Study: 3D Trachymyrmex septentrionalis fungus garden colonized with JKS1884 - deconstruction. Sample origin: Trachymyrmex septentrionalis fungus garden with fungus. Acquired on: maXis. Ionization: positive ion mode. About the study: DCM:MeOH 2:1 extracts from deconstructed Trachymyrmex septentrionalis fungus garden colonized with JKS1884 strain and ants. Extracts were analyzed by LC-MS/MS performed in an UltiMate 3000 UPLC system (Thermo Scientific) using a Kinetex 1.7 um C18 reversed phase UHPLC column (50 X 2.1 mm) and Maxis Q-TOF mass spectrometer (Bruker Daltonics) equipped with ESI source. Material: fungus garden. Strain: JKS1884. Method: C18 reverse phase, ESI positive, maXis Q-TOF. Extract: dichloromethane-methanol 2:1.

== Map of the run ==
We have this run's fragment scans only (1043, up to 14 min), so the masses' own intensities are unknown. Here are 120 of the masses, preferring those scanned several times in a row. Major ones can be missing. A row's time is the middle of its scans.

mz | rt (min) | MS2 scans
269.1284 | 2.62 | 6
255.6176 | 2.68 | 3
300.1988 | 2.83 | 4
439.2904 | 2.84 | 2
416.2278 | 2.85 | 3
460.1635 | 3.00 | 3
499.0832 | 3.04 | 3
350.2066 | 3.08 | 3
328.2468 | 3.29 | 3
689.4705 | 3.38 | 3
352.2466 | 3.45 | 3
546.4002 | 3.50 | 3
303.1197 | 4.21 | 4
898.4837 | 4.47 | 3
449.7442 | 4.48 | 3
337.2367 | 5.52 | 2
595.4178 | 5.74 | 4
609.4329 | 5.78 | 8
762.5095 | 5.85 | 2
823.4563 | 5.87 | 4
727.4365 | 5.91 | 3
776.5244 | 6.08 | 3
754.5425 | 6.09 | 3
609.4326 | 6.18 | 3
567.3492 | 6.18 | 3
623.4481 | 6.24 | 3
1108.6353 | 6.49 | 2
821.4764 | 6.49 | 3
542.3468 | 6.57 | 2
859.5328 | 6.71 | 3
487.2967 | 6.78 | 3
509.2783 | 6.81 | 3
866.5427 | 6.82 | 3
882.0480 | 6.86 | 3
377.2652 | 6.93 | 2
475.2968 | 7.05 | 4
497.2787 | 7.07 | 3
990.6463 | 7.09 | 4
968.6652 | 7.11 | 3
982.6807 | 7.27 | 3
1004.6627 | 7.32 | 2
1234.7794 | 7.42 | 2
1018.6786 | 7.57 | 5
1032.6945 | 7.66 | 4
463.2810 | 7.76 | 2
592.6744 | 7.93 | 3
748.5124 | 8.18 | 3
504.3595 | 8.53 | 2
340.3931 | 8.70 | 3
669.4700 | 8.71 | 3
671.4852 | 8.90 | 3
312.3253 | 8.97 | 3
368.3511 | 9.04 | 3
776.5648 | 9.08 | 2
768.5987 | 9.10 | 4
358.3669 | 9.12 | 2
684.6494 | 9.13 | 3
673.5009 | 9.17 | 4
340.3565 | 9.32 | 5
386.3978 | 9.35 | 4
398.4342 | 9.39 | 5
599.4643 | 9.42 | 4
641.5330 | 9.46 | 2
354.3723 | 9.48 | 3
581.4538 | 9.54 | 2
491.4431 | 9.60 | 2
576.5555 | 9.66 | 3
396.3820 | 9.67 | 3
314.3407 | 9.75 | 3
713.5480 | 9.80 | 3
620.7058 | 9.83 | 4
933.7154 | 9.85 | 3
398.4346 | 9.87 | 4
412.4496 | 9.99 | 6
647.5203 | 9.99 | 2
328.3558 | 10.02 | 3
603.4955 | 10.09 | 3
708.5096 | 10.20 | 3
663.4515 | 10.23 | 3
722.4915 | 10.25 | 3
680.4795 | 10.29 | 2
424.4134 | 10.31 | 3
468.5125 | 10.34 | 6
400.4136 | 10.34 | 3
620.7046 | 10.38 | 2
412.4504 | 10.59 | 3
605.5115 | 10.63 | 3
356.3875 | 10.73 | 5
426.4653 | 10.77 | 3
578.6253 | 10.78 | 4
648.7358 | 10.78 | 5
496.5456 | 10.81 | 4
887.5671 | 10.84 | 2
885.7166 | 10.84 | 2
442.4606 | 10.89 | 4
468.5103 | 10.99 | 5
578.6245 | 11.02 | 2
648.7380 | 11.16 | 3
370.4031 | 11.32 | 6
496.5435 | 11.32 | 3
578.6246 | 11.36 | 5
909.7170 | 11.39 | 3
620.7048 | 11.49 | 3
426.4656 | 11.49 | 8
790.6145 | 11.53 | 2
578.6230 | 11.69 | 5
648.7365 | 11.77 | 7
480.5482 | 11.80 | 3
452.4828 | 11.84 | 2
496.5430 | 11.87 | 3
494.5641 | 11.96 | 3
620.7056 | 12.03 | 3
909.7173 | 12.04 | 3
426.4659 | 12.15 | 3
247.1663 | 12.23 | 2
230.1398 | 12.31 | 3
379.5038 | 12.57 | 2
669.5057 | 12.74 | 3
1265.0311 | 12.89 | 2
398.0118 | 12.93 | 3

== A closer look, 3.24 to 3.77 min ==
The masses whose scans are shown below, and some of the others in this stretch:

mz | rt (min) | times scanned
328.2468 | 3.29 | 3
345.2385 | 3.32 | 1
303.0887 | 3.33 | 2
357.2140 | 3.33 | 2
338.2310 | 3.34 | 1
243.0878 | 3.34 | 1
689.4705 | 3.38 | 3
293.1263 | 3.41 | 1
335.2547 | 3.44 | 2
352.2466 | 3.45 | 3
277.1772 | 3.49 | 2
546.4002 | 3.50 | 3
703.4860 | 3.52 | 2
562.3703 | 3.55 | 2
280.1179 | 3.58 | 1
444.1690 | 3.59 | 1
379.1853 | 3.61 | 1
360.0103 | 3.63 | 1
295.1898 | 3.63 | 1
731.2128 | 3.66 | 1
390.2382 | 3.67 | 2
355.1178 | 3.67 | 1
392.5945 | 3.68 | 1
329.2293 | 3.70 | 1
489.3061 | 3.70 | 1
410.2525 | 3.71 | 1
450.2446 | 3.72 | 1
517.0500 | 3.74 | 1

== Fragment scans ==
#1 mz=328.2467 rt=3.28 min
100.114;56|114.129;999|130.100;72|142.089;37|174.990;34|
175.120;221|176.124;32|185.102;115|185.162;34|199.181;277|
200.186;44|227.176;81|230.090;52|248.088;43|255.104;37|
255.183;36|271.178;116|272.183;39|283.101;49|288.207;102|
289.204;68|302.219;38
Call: Best ion formula, uncertain: C18H34NO4+. This scan alone may not settle the call.

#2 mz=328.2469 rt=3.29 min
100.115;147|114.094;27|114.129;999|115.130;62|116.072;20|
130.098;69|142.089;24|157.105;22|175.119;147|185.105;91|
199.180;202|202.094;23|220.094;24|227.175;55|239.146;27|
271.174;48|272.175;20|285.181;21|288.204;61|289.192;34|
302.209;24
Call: Best ion formula, uncertain: C18H34NO4+. This scan alone may not settle the call. Much of the strong signal is not assigned to this ion.

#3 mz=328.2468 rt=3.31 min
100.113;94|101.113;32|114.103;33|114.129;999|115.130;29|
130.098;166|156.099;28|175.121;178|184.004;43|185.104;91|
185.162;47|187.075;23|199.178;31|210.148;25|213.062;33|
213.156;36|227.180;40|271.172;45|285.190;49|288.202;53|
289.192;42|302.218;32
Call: Best ion formula, uncertain: C18H34NO4+. This scan alone may not settle the call. Confidence 0.80.
Fragment ions: 227.180 C17H23+ | 114.129 C7H16N+

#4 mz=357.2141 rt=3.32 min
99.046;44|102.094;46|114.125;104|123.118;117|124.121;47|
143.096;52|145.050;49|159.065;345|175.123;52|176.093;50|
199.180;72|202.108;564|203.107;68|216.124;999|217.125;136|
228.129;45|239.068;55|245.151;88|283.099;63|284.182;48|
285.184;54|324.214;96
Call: Reads as magnesium adduct ion (MgC17H34N2O2Cl+). Confidence 0.51.

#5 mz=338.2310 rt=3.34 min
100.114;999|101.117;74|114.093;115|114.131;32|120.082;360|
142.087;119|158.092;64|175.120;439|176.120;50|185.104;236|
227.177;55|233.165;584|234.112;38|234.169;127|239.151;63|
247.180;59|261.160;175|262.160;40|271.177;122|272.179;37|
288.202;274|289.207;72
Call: Low-mass fragments fit 142.087 C7H12NO2+. No confident formula. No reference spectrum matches.

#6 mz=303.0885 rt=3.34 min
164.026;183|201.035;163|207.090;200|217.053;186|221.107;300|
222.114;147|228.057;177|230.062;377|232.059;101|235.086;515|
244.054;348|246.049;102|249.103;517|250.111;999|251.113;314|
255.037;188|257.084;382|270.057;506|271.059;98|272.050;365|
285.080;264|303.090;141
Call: Losses from the precursor: H2O to 285.080, CH2O2 to 257.084, C2H5NO2 to 228.057. Ranked ion formulas (unconfirmed): C16H16ClN2O2+, score 0.85. If right, neutral C16H15ClN2O2, [M+H]+. If C16H16ClN2O2+: peaks explained: 285.080 C16H14ClN2O+, 257.084 C15H14ClN2+, 249.103 C16H13N2O+, 244.054 C14H11ClNO+, 235.086 C15H11N2O+, 228.057 C14H11ClN+, 221.107 C15H13N2+, 217.053 C12H10ClN2+, 164.026 C9H7ClN+. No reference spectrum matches.

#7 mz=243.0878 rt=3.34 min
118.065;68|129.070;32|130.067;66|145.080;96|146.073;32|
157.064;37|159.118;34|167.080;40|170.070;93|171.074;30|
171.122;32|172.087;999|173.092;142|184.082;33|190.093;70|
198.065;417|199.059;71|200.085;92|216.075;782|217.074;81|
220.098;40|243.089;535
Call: The ion is C12H11N4O2+. This scan alone may not settle the call.

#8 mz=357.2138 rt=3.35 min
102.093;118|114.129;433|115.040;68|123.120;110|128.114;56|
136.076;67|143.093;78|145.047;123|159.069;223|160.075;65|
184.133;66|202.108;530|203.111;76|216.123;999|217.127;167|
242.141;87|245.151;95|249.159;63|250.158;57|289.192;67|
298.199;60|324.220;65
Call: Reads as magnesium adduct ion (MgC17H34N2O2Cl+). Confidence 0.51.

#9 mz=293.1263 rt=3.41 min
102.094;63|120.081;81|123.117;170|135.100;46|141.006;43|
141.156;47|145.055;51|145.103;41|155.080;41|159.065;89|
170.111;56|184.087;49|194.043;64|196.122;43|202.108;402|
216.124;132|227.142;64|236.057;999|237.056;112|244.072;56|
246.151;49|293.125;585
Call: [M+Na]+ of C16H18N2O2; best candidate, uncertain: Quinolactacin A, CCC(C)C1N=C(O)c2c1n(C)c1ccccc1c2=O. Confidence 0.57.
Possible structures for C16H18N2O2 [M+Na]+ (probability): Quinolactacin A, CCC(C)C1N=C(O)c2c1n(C)c1ccccc1c2=O (57%) | Quinolactacin E, CC(C)CC1NC(=O)c2c1n(C)c1ccccc1c2=O (14%) | not listed (29%)
Fragment ions: 293.125 precursor | 236.057 C12H9N2NaO2+• | 202.108 C10H15N2NaO+• | 123.117 C9H15+ | 120.081 C8H10N+

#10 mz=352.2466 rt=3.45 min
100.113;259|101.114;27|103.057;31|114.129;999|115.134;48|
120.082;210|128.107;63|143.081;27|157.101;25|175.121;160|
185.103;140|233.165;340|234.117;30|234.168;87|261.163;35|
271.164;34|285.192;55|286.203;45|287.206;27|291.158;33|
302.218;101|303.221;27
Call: Best ion formula, uncertain: C20H34NO4+. This scan alone may not settle the call.

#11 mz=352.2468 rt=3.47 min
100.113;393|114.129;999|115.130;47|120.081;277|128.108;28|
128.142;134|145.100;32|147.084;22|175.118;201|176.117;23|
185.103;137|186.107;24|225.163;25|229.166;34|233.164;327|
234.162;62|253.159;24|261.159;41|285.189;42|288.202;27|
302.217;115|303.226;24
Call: Best ion formula, uncertain: C20H34NO4+. This scan alone may not settle the call. Confidence 0.68.

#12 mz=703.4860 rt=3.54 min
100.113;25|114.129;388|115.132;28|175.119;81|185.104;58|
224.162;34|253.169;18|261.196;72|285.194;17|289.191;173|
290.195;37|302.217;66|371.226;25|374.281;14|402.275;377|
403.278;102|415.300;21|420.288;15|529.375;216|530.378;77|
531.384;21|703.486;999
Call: Best ion formula, uncertain: C36H63N8O6+. Confidence 0.67.
Possible structures for C36H62N8O6 [M+H]+ (probability): CCC(C)C(C(=O)NC(CCCN=C(N)N)C(=O)O)N(C)C(=O)C(CC(C)C)NC(=O)C(Cc1ccccc1)NC(=O)C(CC(C)C)N(C)C (17%) | not listed (83%)
Fragment ions: 703.486 precursor | 415.300 C14H39N8O6+ | 402.275 C23H36N3O3+ | 289.191 C17H25N2O2+ | 261.196 C16H25N2O+ | 253.169 C17H21N2+ | 185.104 C7H13N4O2+ | 175.119 C6H15N4O2+ | 114.129 C7H16N+ | 100.113 C6H14N+

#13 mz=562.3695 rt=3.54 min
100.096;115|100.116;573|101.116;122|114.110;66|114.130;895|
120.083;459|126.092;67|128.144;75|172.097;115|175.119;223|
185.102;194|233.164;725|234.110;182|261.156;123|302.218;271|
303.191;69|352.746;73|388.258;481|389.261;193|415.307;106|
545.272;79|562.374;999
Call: Low-mass fragments fit 128.144 C8H18N+, 126.092 C7H12NO+. No confident formula. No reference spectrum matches.

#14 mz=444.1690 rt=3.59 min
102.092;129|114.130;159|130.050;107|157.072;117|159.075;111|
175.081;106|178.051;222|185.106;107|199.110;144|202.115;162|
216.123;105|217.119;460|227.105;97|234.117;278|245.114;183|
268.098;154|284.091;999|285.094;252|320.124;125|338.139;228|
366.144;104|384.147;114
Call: Low-mass fragments fit 130.050 C5H8NO3+, 102.092 C5H12NO+. No confident formula. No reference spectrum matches.

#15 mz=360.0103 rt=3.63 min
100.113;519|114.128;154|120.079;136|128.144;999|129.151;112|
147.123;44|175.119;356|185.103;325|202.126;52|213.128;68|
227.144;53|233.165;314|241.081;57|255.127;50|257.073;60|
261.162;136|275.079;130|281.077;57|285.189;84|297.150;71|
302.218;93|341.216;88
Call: Low-mass fragments fit 128.144 C8H18N+, 114.128 C7H16N+. No confident formula. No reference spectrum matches.

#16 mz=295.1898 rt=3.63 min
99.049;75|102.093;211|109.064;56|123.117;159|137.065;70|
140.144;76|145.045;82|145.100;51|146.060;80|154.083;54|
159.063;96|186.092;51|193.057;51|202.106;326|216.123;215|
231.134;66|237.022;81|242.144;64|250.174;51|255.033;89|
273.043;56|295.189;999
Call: Best ion formula, uncertain: C17H27O4+.

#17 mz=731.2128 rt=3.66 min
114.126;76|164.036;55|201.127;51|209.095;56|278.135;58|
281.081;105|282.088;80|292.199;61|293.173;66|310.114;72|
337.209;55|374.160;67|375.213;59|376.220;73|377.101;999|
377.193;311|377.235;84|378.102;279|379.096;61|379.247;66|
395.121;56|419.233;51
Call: Best ion formula, uncertain: C40H36NaO12+. This scan alone may not settle the call. Confidence 0.77.
Fragment ions: 395.121 C15H23O12+ | 281.081 C17H13O4+ | 209.095 C13H14NaO+ | 201.127 C14H17O+

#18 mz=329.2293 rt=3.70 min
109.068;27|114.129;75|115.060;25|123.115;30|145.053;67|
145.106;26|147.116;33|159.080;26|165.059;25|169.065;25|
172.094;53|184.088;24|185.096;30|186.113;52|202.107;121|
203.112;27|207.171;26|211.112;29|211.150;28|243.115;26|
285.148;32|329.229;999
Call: Low-mass fragments fit 147.116 C11H15+, 114.129 C7H16N+. No confident formula. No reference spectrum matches.

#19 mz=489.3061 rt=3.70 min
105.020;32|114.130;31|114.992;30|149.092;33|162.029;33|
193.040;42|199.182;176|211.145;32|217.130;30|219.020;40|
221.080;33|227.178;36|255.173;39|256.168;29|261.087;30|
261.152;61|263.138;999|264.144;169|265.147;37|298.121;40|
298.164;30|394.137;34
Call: The ion is C26H41N4O5+. This scan alone may not settle the call.

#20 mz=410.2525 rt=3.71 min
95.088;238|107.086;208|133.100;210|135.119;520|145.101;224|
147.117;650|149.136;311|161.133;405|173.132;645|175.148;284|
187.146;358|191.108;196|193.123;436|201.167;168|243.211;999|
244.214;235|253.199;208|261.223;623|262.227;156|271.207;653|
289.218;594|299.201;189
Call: Best ion formula, uncertain: C22H36NO6+. Confidence 0.77.
Fragment ions: 299.201 C20H27O2+ | 289.218 C19H29O2+ | 271.207 C19H27O+ | 261.223 C18H29O+ | 243.211 C18H27+ | 193.123 C12H17O2+ | 175.148 C13H19+ | 173.132 C13H17+ | 161.133 C12H17+ | 147.117 C11H15+ | 145.101 C11H13+ | 107.086 C8H11+

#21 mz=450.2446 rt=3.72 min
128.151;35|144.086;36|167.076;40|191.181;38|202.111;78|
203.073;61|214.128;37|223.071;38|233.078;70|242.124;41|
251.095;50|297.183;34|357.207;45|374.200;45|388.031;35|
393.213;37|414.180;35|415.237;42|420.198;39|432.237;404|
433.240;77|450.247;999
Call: Best ion formula, uncertain: C22H37NNaO7+. This scan alone may not settle the call. Confidence 0.78.
Fragment ions: 450.247 precursor | 432.237 C22H35NNaO6+ | 420.198 C20H31NNaO7+ | 357.207 C22H29O4+ | 297.183 C18H26NaO2+ | 242.124 C8H20NO7+ | 233.078 C11H14NaO4+ | 203.073 C15H9N+•

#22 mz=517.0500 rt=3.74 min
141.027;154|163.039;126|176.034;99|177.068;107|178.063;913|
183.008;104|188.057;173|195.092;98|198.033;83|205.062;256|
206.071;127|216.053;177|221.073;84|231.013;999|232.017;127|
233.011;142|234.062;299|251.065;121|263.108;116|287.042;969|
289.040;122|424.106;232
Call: Ion C20H22ClN2O8S2+, likely [M+H]+ of C20H21ClN2O8S2; structure open. Confidence 0.81. Class: Phenols.
Possible structures for C20H21ClN2O8S2 [M+H]+ (probability): COc1ccc(C2SSC34CC5(O)C(Cl)C=CC(O)C5ON3C(=O)C2NC4=O)c(O)c1OC (41%) | COc1cc(C2SSC34CC5(O)C(Cl)C=CC(O)C5ON3C(=O)C2NC4=O)cc(O)c1OC (7%) | COc1cc(OC)c(O)c(C2SSC34CC5(O)C(Cl)C=CC(O)C5ON3C(=O)C2NC4=O)c1 (6%) | not listed (46%)
Fragment ions: 424.106 C19H22NO8S+ | 231.013 C8H7O8+ | 221.073 C13H14ClO+ | 205.062 C10H9N2O3+ | 195.092 C13H11N2+ | 188.057 C8H14NS2+ | 178.063 C7H13ClNO2+ | 177.068 C8H14ClO2+ | 176.034 C9H6NO3+ | 163.039 C9H7O3+

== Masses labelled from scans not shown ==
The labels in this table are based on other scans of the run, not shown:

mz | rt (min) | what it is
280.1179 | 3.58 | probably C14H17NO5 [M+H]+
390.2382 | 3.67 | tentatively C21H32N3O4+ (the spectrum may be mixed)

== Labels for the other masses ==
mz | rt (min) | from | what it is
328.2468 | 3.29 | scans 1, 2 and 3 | tentatively C18H34NO4+
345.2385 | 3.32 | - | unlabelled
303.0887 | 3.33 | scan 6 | unlabelled
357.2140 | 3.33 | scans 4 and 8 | probably a magnesium adduct ion
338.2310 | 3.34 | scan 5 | unlabelled
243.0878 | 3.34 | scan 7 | probably C12H11N4O2+
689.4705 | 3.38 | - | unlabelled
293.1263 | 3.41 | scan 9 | tentatively Quinolactacin A, C16H18N2O2 [M+Na]+
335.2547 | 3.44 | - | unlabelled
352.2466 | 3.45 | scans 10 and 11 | tentatively C20H34NO4+
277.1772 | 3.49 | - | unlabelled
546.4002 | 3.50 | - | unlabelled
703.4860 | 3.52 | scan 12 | tentatively C36H63N8O6+
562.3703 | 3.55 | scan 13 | unlabelled
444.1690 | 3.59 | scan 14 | unlabelled
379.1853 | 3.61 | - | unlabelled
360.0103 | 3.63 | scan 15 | unlabelled
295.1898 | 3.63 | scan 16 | tentatively C17H27O4+
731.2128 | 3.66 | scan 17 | tentatively C40H36NaO12+
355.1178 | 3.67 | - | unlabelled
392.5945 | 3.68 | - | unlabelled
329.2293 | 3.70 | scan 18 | unlabelled
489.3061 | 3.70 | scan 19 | probably C26H41N4O5+
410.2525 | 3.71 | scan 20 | tentatively C22H36NO6+
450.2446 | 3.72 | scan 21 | tentatively C22H37NNaO7+
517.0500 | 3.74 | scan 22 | probably C20H21ClN2O8S2 [M+H]+